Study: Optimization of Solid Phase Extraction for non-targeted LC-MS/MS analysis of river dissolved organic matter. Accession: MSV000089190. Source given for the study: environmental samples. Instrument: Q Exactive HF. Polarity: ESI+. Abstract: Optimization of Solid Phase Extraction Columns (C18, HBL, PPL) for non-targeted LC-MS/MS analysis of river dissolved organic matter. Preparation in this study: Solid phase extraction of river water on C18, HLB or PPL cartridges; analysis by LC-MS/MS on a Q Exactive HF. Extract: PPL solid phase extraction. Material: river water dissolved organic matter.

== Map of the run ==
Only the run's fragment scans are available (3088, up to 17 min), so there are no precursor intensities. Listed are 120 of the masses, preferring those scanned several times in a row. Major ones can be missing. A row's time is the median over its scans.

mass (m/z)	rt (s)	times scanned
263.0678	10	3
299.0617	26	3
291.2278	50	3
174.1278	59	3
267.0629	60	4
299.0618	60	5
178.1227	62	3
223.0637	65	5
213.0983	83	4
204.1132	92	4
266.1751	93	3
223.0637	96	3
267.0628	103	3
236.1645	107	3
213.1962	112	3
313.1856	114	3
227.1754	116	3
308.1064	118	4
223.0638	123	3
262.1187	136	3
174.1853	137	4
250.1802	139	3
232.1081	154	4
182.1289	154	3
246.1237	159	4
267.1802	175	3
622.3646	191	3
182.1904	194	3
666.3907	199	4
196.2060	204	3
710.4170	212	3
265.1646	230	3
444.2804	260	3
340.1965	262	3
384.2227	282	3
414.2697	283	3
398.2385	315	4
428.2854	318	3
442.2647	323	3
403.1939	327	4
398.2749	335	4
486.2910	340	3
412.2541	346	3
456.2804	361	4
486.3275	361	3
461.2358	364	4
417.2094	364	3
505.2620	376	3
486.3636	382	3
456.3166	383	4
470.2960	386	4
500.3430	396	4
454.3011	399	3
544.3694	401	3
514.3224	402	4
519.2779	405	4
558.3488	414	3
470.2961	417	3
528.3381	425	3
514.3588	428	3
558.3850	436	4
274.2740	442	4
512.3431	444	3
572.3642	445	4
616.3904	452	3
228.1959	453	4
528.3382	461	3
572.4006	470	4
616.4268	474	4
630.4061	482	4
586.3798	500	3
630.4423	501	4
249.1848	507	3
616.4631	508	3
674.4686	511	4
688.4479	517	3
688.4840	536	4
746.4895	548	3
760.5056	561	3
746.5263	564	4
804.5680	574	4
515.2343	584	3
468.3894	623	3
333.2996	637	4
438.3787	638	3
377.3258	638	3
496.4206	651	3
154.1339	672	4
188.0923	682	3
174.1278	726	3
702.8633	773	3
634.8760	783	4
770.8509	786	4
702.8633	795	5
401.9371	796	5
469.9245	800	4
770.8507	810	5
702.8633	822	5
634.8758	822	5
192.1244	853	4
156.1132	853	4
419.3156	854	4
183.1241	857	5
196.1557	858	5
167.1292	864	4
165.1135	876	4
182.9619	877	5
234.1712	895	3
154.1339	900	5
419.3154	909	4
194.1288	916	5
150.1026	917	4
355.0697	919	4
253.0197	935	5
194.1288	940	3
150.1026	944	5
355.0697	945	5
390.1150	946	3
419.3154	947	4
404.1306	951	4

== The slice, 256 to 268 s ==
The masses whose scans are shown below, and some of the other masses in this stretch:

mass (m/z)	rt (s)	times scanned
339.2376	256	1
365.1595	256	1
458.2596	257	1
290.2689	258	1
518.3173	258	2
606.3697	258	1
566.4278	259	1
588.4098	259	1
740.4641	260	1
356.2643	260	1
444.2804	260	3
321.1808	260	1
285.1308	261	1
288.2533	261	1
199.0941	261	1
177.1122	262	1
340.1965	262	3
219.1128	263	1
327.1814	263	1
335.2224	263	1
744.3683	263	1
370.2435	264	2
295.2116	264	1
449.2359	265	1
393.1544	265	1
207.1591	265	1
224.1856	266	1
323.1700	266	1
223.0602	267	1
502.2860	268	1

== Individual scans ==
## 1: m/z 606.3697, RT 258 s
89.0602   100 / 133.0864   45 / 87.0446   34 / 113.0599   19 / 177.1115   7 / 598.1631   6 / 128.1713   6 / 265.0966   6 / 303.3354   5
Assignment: C26H56NO14+; most likely C26H52O14 as [M+NH4]+. No structure assigned. (p = 0.97).
Annotated peaks: m/z 177.1115 C8H17O4+ | m/z 133.0864 C6H13O3+ | m/z 113.0599 C6H9O2+ | m/z 89.0602 C4H9O2+ | m/z 87.0446 C4H7O2+
Ranked candidates for C26H52O14 [M+NH4]+: COC(=O)CCOCCOCCOCCOCCOCCOCCOCCOCCOCCOCCOCCO, p=0.27 | OCCOCCOCCOCCOCCOCCOC=COCCOCCOCCOCCOCCOCCO (in silico), p=0.04 | CC(=O)OCCOCCOCCOCCOCCOCCOCCOCCOCCOCCOCCOCCO (in silico), p=0.03 | something else, p=0.66

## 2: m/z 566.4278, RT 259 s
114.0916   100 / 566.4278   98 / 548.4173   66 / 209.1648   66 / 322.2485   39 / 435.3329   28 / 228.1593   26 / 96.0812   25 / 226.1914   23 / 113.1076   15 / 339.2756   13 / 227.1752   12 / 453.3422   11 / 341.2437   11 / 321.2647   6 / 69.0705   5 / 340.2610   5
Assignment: Tentatively O=C1CCCCCNC(=O)CCCCCNC(=O)CCCCCNC(=O)CCCCCNC(=O)CCCCCN1 (C30H55N5O5, [M+H]+). (p = 0.58).
Annotated peaks: m/z 566.4278 C30H56N5O5+ precursor | m/z 548.4173 C30H54N5O4+ (H2O lost) | m/z 435.3329 C24H43N4O3+ | m/z 341.2437 C18H33N2O4+ | m/z 339.2756 C18H35N4O2+ | m/z 322.2485 C18H32N3O2+ | m/z 228.1593 C12H22NO3+ | m/z 227.1752 C12H23N2O2+ | m/z 226.1914 C12H24N3O+ | m/z 209.1648 C12H21N2O+ | m/z 114.0916 C6H12NO+ | m/z 113.1076 C6H13N2+ | m/z 96.0812 C6H10N+ | m/z 69.0705 C5H9+
Ranked candidates for C30H55N5O5 [M+H]+: O=C1CCCCCNC(=O)CCCCCNC(=O)CCCCCNC(=O)CCCCCNC(=O)CCCCCN1, p=0.58 | something else, p=0.42

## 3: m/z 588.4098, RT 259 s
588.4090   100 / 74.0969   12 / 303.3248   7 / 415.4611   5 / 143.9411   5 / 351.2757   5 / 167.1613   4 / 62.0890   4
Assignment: Elutes with scan 2, and the two masses fit one molecule, C30H55N5O5, as [M+H]+ there and [M+Na]+ here. So this ion is probably C30H55N5NaO5+.

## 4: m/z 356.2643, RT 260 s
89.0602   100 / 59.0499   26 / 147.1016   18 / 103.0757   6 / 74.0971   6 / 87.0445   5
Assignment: C16H38NO7+; most likely C16H34O7 as [M+NH4]+. No structure assigned. (p = 0.99). Likely class: Organooxygen compounds.
Annotated peaks: m/z 147.1016 C7H15O3+ | m/z 103.0757 C5H11O2+ | m/z 89.0602 C4H9O2+ | m/z 87.0445 C4H7O2+ | m/z 59.0499 C3H7O+
Ranked candidates for C16H34O7 [M+NH4]+: CC(O)COC(C)COC(C)COC(C)COCCOCCO, p=0.35 | CC(CO)OCC(C)OCC(C)OCC(C)OCCOCCO (in silico), p=0.13 | CC(COCCO)OCC(C)OCC(C)OCC(C)OCCO, p=0.04 | something else, p=0.48

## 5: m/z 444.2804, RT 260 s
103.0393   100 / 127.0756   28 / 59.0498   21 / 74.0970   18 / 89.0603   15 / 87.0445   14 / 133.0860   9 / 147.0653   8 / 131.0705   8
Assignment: C19H42NO10+; most likely C19H38O10 as [M+NH4]+. No structure assigned. (p = 0.97). Likely class: Carboxylic acids and derivatives.
Annotated peaks: m/z 147.0653 C6H11O4+ | m/z 133.0860 C6H13O3+ | m/z 131.0705 C6H11O3+ | m/z 127.0756 C7H11O2+ | m/z 103.0393 C4H7O3+ | m/z 89.0603 C4H9O2+ | m/z 87.0445 C4H7O2+ | m/z 59.0498 C3H7O+
Ranked candidates for C19H38O10 [M+NH4]+: CC(C)(C)OC(=O)COCCOCCOCCOCCOCCOCCOCO (in silico), p=0.16 | something else, p=0.84

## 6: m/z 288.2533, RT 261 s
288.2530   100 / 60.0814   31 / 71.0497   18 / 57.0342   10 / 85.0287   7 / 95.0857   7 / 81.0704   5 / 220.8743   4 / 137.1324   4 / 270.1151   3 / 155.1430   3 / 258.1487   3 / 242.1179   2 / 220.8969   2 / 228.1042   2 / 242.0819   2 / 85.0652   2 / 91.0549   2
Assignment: C16H34NO3+; most likely C16H33NO3 as [M+H]+. No structure assigned. (p = 0.89).
Annotated peaks: m/z 288.2530 C16H34NO3+ precursor | m/z 155.1430 C10H19O+ | m/z 137.1324 C10H17+ | m/z 95.0857 C7H11+ | m/z 91.0549 C7H7+ | m/z 85.0652 C5H9O+ | m/z 85.0287 C4H5O2+ | m/z 81.0704 C6H9+ | m/z 71.0497 C4H7O+ | m/z 60.0814 C3H10N+ | m/z 57.0342 C3H5O+

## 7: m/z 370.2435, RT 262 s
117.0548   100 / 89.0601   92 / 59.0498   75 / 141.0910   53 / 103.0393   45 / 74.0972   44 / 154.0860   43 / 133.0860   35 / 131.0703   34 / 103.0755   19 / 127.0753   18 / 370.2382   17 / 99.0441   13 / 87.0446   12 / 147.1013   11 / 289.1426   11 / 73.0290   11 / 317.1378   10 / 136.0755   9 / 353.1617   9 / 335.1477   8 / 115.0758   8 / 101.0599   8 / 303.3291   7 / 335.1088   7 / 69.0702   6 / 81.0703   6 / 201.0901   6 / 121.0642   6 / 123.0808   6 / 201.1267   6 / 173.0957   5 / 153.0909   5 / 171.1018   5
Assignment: Ion formula probably C16H36NO8+. (p = 0.55).
Annotated peaks: m/z 201.1267 C14H17O+ | m/z 173.0957 C12H13O+ | m/z 171.1018 C9H15O3+ | m/z 154.0860 C8H12NO2+ | m/z 153.0909 C9H13O2+ | m/z 147.1013 C7H15O3+ | m/z 141.0910 C8H13O2+ | m/z 136.0755 C8H10NO+ | m/z 133.0860 C6H13O3+ | m/z 131.0703 C6H11O3+ | m/z 127.0753 C7H11O2+ | m/z 123.0808 C8H11O+ | m/z 121.0642 C8H9O+ | m/z 117.0548 C5H9O3+ | m/z 115.0758 C6H11O2+ | m/z 103.0755 C5H11O2+ | m/z 103.0393 C4H7O3+ | m/z 101.0599 C5H9O2+ | m/z 99.0441 C5H7O2+ | m/z 89.0601 C4H9O2+ | m/z 87.0446 C4H7O2+ | m/z 81.0703 C6H9+ | m/z 74.0972 C4H12N+ | m/z 73.0290 C3H5O2+ | m/z 69.0702 C5H9+ | m/z 59.0498 C3H7O+

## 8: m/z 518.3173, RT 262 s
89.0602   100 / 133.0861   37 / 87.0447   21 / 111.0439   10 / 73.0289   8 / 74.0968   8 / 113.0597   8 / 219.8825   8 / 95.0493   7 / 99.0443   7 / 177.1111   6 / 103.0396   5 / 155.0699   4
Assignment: C22H48NO12+; most likely C22H44O12 as [M+NH4]+. No structure assigned. A better scan would help confirm this. (p = 0.90).
Annotated peaks: m/z 155.0699 C8H11O3+ | m/z 133.0861 C6H13O3+ | m/z 113.0597 C6H9O2+ | m/z 111.0439 C6H7O2+ | m/z 103.0396 C4H7O3+ | m/z 99.0443 C5H7O2+ | m/z 95.0493 C6H7O+ | m/z 89.0602 C4H9O2+ | m/z 87.0447 C4H7O2+ | m/z 73.0289 C3H5O2+
Ranked candidates: COC(=O)CCOCCOCCOCCOCCOCCOCCOCCOCCOCCO as [M+NH4]+, p=0.09 | OCCOCCOCCOCCOCCOC=COCCOCCOCCOCCOCCO as [M+NH4]+ (in silico), p=0.06 | NOCCOCCOCCOCCOCCOCCOCCOCCOCCOCCOCCO as [M+H]+, p=0.03 | something else, p=0.82

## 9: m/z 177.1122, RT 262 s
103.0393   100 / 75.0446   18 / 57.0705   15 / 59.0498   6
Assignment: C8H17O4+; most likely C8H16O4 as [M+H]+. No structure assigned. (p = 0.97).
Annotated peaks: m/z 103.0393 C4H7O3+ (C4H10O lost) | m/z 75.0446 C3H7O2+ | m/z 59.0498 C3H7O+ | m/z 57.0705 C4H9+
Ranked candidates for C8H16O4 [M+H]+: (2-butoxyethoxy)acetic acid, CCCCOCCOCC(=O)O, p=0.18 | 2-butoxyethyl 2-hydroxyacetate, CCCCOCCOC(=O)CO, p=0.03 | something else, p=0.79

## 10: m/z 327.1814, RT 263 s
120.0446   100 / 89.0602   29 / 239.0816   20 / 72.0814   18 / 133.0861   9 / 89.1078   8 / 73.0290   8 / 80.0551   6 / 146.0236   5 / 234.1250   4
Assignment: C18H23N4O2+; most likely C18H22N4O2 as [M+H]+. No structure assigned. (p = 0.93). Likely class: Benzene and substituted derivatives.
Annotated peaks: m/z 239.0816 C14H11N2O2+ (C4H12N2 lost) | m/z 234.1250 C12H16N3O2+ (C6H7N lost) | m/z 120.0446 C7H6NO+ | m/z 89.1078 C4H13N2+ | m/z 73.0290 C3H5O2+ | m/z 72.0814 C4H10N+

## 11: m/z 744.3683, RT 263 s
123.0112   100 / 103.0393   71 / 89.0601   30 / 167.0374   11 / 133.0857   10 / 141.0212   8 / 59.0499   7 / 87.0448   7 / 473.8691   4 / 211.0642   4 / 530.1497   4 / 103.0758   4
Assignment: By mass alone: 133.0857 C6H13O3+, 103.0393 C4H7O3+, 89.0601 C4H9O2+. Often a marker: 89.0601 (polyethylene glycol unit); isomers are possible. Formula candidates: C29H62NO18S+ 0.15. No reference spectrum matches.

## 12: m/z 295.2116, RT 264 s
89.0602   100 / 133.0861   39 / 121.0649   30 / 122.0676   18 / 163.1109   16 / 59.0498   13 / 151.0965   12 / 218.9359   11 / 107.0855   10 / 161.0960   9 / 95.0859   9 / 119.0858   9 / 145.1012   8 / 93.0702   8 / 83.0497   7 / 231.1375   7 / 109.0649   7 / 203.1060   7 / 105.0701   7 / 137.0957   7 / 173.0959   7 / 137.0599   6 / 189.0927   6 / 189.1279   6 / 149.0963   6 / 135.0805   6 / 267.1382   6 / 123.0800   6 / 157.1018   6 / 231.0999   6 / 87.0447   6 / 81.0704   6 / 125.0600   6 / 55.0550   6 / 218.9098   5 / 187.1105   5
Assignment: C14H31O6+; most likely C14H30O6 as [M+H]+. No structure assigned. (p = 0.93).
Annotated peaks: m/z 161.0960 C11H13O+ | m/z 157.1018 C12H13+ | m/z 151.0965 C6H15O4+ | m/z 149.0963 C10H13O+ | m/z 145.1012 C11H13+ | m/z 137.0957 C9H13O+ | m/z 137.0599 C8H9O2+ | m/z 135.0805 C9H11O+ | m/z 133.0861 C6H13O3+ | m/z 125.0600 C7H9O2+ | m/z 123.0800 C8H11O+ | m/z 121.0649 C8H9O+ | m/z 119.0858 C9H11+ | m/z 109.0649 C7H9O+ | m/z 107.0855 C8H11+ | m/z 105.0701 C8H9+ | m/z 95.0859 C7H11+ | m/z 93.0702 C7H9+ | m/z 89.0602 C4H9O2+ | m/z 87.0447 C4H7O2+ | m/z 83.0497 C5H7O+ | m/z 81.0704 C6H9+ | m/z 59.0498 C3H7O+ | m/z 55.0550 C4H7+

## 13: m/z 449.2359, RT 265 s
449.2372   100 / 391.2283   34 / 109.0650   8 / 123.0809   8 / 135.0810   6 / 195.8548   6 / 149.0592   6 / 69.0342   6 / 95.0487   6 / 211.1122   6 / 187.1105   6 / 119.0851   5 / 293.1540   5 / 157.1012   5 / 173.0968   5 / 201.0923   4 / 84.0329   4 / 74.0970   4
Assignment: Appears at about the same time as scan 5, and the two masses fit one molecule, C19H38O10, as [M+NH4]+ there and [M+Na]+ here. So this ion is probably C19H38NaO10+.
Annotated peaks: m/z 449.2372 C19H38NaO10+ precursor | m/z 211.1122 C15H15O+ | m/z 173.0968 C12H13O+ | m/z 157.1012 C12H13+ | m/z 149.0592 C9H9O2+ | m/z 135.0810 C9H11O+ | m/z 123.0809 C8H11O+ | m/z 119.0851 C9H11+ | m/z 109.0650 C7H9O+ | m/z 95.0487 C6H7O+ | m/z 69.0342 C4H5O+

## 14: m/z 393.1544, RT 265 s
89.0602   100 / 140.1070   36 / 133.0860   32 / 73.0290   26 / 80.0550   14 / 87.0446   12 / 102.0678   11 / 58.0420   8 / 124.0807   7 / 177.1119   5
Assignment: C20H25O8+; most likely C20H24O8 as [M+H]+. No structure assigned. (p = 0.94).
Annotated peaks: m/z 177.1119 C8H17O4+ | m/z 133.0860 C6H13O3+ | m/z 89.0602 C4H9O2+ | m/z 87.0446 C4H7O2+ | m/z 73.0290 C3H5O2+

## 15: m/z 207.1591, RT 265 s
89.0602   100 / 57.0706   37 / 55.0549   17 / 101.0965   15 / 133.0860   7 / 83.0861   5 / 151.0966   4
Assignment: [M+H]+ of C10H22O4: Triethylene glycol monobutyl ether, CCCCOCCOCCOCCO. (p = 0.92). Likely class: Organooxygen compounds.
Annotated peaks: m/z 151.0966 C6H15O4+ (*OCCOCCOCCO) | m/z 133.0860 C6H13O3+ (*CCOCCOCCO) | m/z 101.0965 C6H13O+ (*CCOCCCC) | m/z 89.0602 C4H9O2+ (*CCOCCO) | m/z 83.0861 C6H11+ | m/z 57.0706 C4H9+ (*CCCC) | m/z 55.0549 C4H7+
Ranked candidates for C10H22O4 [M+H]+: Triethylene glycol monobutyl ether, CCCCOCCOCCOCCO, p=0.92 | something else, p=0.08

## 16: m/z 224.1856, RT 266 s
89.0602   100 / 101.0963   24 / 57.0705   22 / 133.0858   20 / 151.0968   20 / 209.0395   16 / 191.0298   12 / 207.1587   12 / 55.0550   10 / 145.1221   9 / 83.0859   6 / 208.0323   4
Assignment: Elutes with scan 15, and together they fit one molecule, C10H22O4, as [M+H]+ there and [M+NH4]+ here. Likely Triethylene glycol monobutyl ether, CCCCOCCOCCOCCO (C10H22O4, [M+NH4]+). (p = 0.77). Likely class: Organooxygen compounds.
Annotated peaks: m/z 207.1587 C10H23O4+ (NH3 lost) | m/z 151.0968 C6H15O4+ (*OCCOCCOCCO) | m/z 145.1221 C8H17O2+ (*CCOCCOCCCC) | m/z 101.0963 C6H13O+ (*CCOCCCC) | m/z 89.0602 C4H9O2+ (*CCOCCO) | m/z 83.0859 C6H11+ | m/z 57.0705 C4H9+ (*CCCC) | m/z 55.0550 C4H7+
Ranked candidates for C10H22O4 [M+NH4]+: Triethylene glycol monobutyl ether, CCCCOCCOCCOCCO, p=0.77 | something else, p=0.23

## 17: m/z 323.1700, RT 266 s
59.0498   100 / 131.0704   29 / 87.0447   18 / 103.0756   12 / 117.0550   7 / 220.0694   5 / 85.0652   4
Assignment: C14H27O8+; most likely C14H26O8 as [M+H]+. No structure assigned. (p = 0.89).
Annotated peaks: m/z 131.0704 C6H11O3+ | m/z 117.0550 C5H9O3+ | m/z 103.0756 C5H11O2+ | m/z 87.0447 C4H7O2+ | m/z 85.0652 C5H9O+ | m/z 59.0498 C3H7O+

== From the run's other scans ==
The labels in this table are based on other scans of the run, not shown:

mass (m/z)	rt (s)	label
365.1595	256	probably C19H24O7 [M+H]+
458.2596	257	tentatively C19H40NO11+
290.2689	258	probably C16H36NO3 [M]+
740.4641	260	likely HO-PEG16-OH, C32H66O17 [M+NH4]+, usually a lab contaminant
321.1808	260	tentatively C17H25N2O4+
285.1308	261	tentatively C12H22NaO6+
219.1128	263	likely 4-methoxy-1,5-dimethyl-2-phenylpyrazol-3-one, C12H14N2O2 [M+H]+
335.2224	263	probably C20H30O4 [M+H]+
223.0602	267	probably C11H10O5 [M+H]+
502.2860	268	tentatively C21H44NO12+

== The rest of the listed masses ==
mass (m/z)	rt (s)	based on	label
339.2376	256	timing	probably [M+H]+ of the molecule that gives 356.2643 (C16H34O7), in a PEG-type series, so probably a contaminant
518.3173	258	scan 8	probably C22H44O12 [M+NH4]+, in a PEG-type series, so probably a contaminant
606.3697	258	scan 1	probably C26H52O14 [M+NH4]+, in a PEG-type series, so probably a contaminant
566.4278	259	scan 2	tentatively O=C1CCCCCNC(=O)CCCCCNC(=O)CCCCCNC(=O)CCCCCNC(=O)CCCCCN1, C30H55N5O5 [M+H]+, usually a lab contaminant
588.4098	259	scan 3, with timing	probably [M+Na]+ of the molecule that gives 566.4278 (C30H55N5O5), usually a lab contaminant
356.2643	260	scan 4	probably C16H34O7 [M+NH4]+, in a PEG-type series, so probably a contaminant
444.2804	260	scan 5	probably C19H38O10 [M+NH4]+, in a PEG-type series, so probably a contaminant
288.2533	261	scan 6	probably C16H33NO3 [M+H]+
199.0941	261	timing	probably [M+Na]+ of the molecule that gives 177.1122 (C8H16O4)
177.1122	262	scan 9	probably C8H16O4 [M+H]+
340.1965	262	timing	probably [M+NH4]+ of the molecule that gives 323.1700 (C14H26O8)
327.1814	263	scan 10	probably C18H22N4O2 [M+H]+
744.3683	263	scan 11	unknown
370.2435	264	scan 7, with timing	probably [2M+NH4]+ of the molecule that gives 177.1122 (C8H16O4)
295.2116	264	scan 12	probably C14H30O6 [M+H]+
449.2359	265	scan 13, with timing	probably [M+Na]+ of the molecule that gives 444.2804 (C19H38O10), in a PEG-type series, so probably a contaminant
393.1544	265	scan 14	probably C20H24O8 [M+H]+
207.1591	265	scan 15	Triethylene glycol monobutyl ether, C10H22O4 [M+H]+, usually a lab contaminant
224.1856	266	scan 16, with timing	probably [M+NH4]+ of the molecule that gives 207.1591 (Triethylene glycol monobutyl ether), usually a lab contaminant
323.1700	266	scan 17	probably C14H26O8 [M+H]+

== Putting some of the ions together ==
- At 259 s, 2 masses probably come from one molecule, tentatively O=C1CCCCCNC(=O)CCCCCNC(=O)CCCCCNC(=O)CCCCCNC(=O)CCCCCN1 (C30H55N5O5), usually a lab contaminant: 566.4278 [M+H]+ and 588.4098 [M+Na]+.
- At 260 s, 2 masses probably come from one molecule, C16H34O7, in a PEG-type series, so probably a contaminant: 356.2643 [M+NH4]+ and 339.2376 [M+H]+.
- At 260 s, 2 masses probably come from one molecule, C19H38O10, in a PEG-type series, so probably a contaminant: 444.2804 [M+NH4]+ and 449.2359 [M+Na]+.
- At 262 s, 3 masses probably come from one molecule, C8H16O4: 177.1122 [M+H]+, 199.0941 [M+Na]+ and 370.2435 [2M+NH4]+.
- At 265 s, 2 masses probably come from one molecule, Triethylene glycol monobutyl ether (C10H22O4), usually a lab contaminant: 207.1591 [M+H]+ and 224.1856 [M+NH4]+.
- At 266 s, 2 masses probably come from one molecule, C14H26O8: 323.1700 [M+H]+ and 340.1965 [M+NH4]+.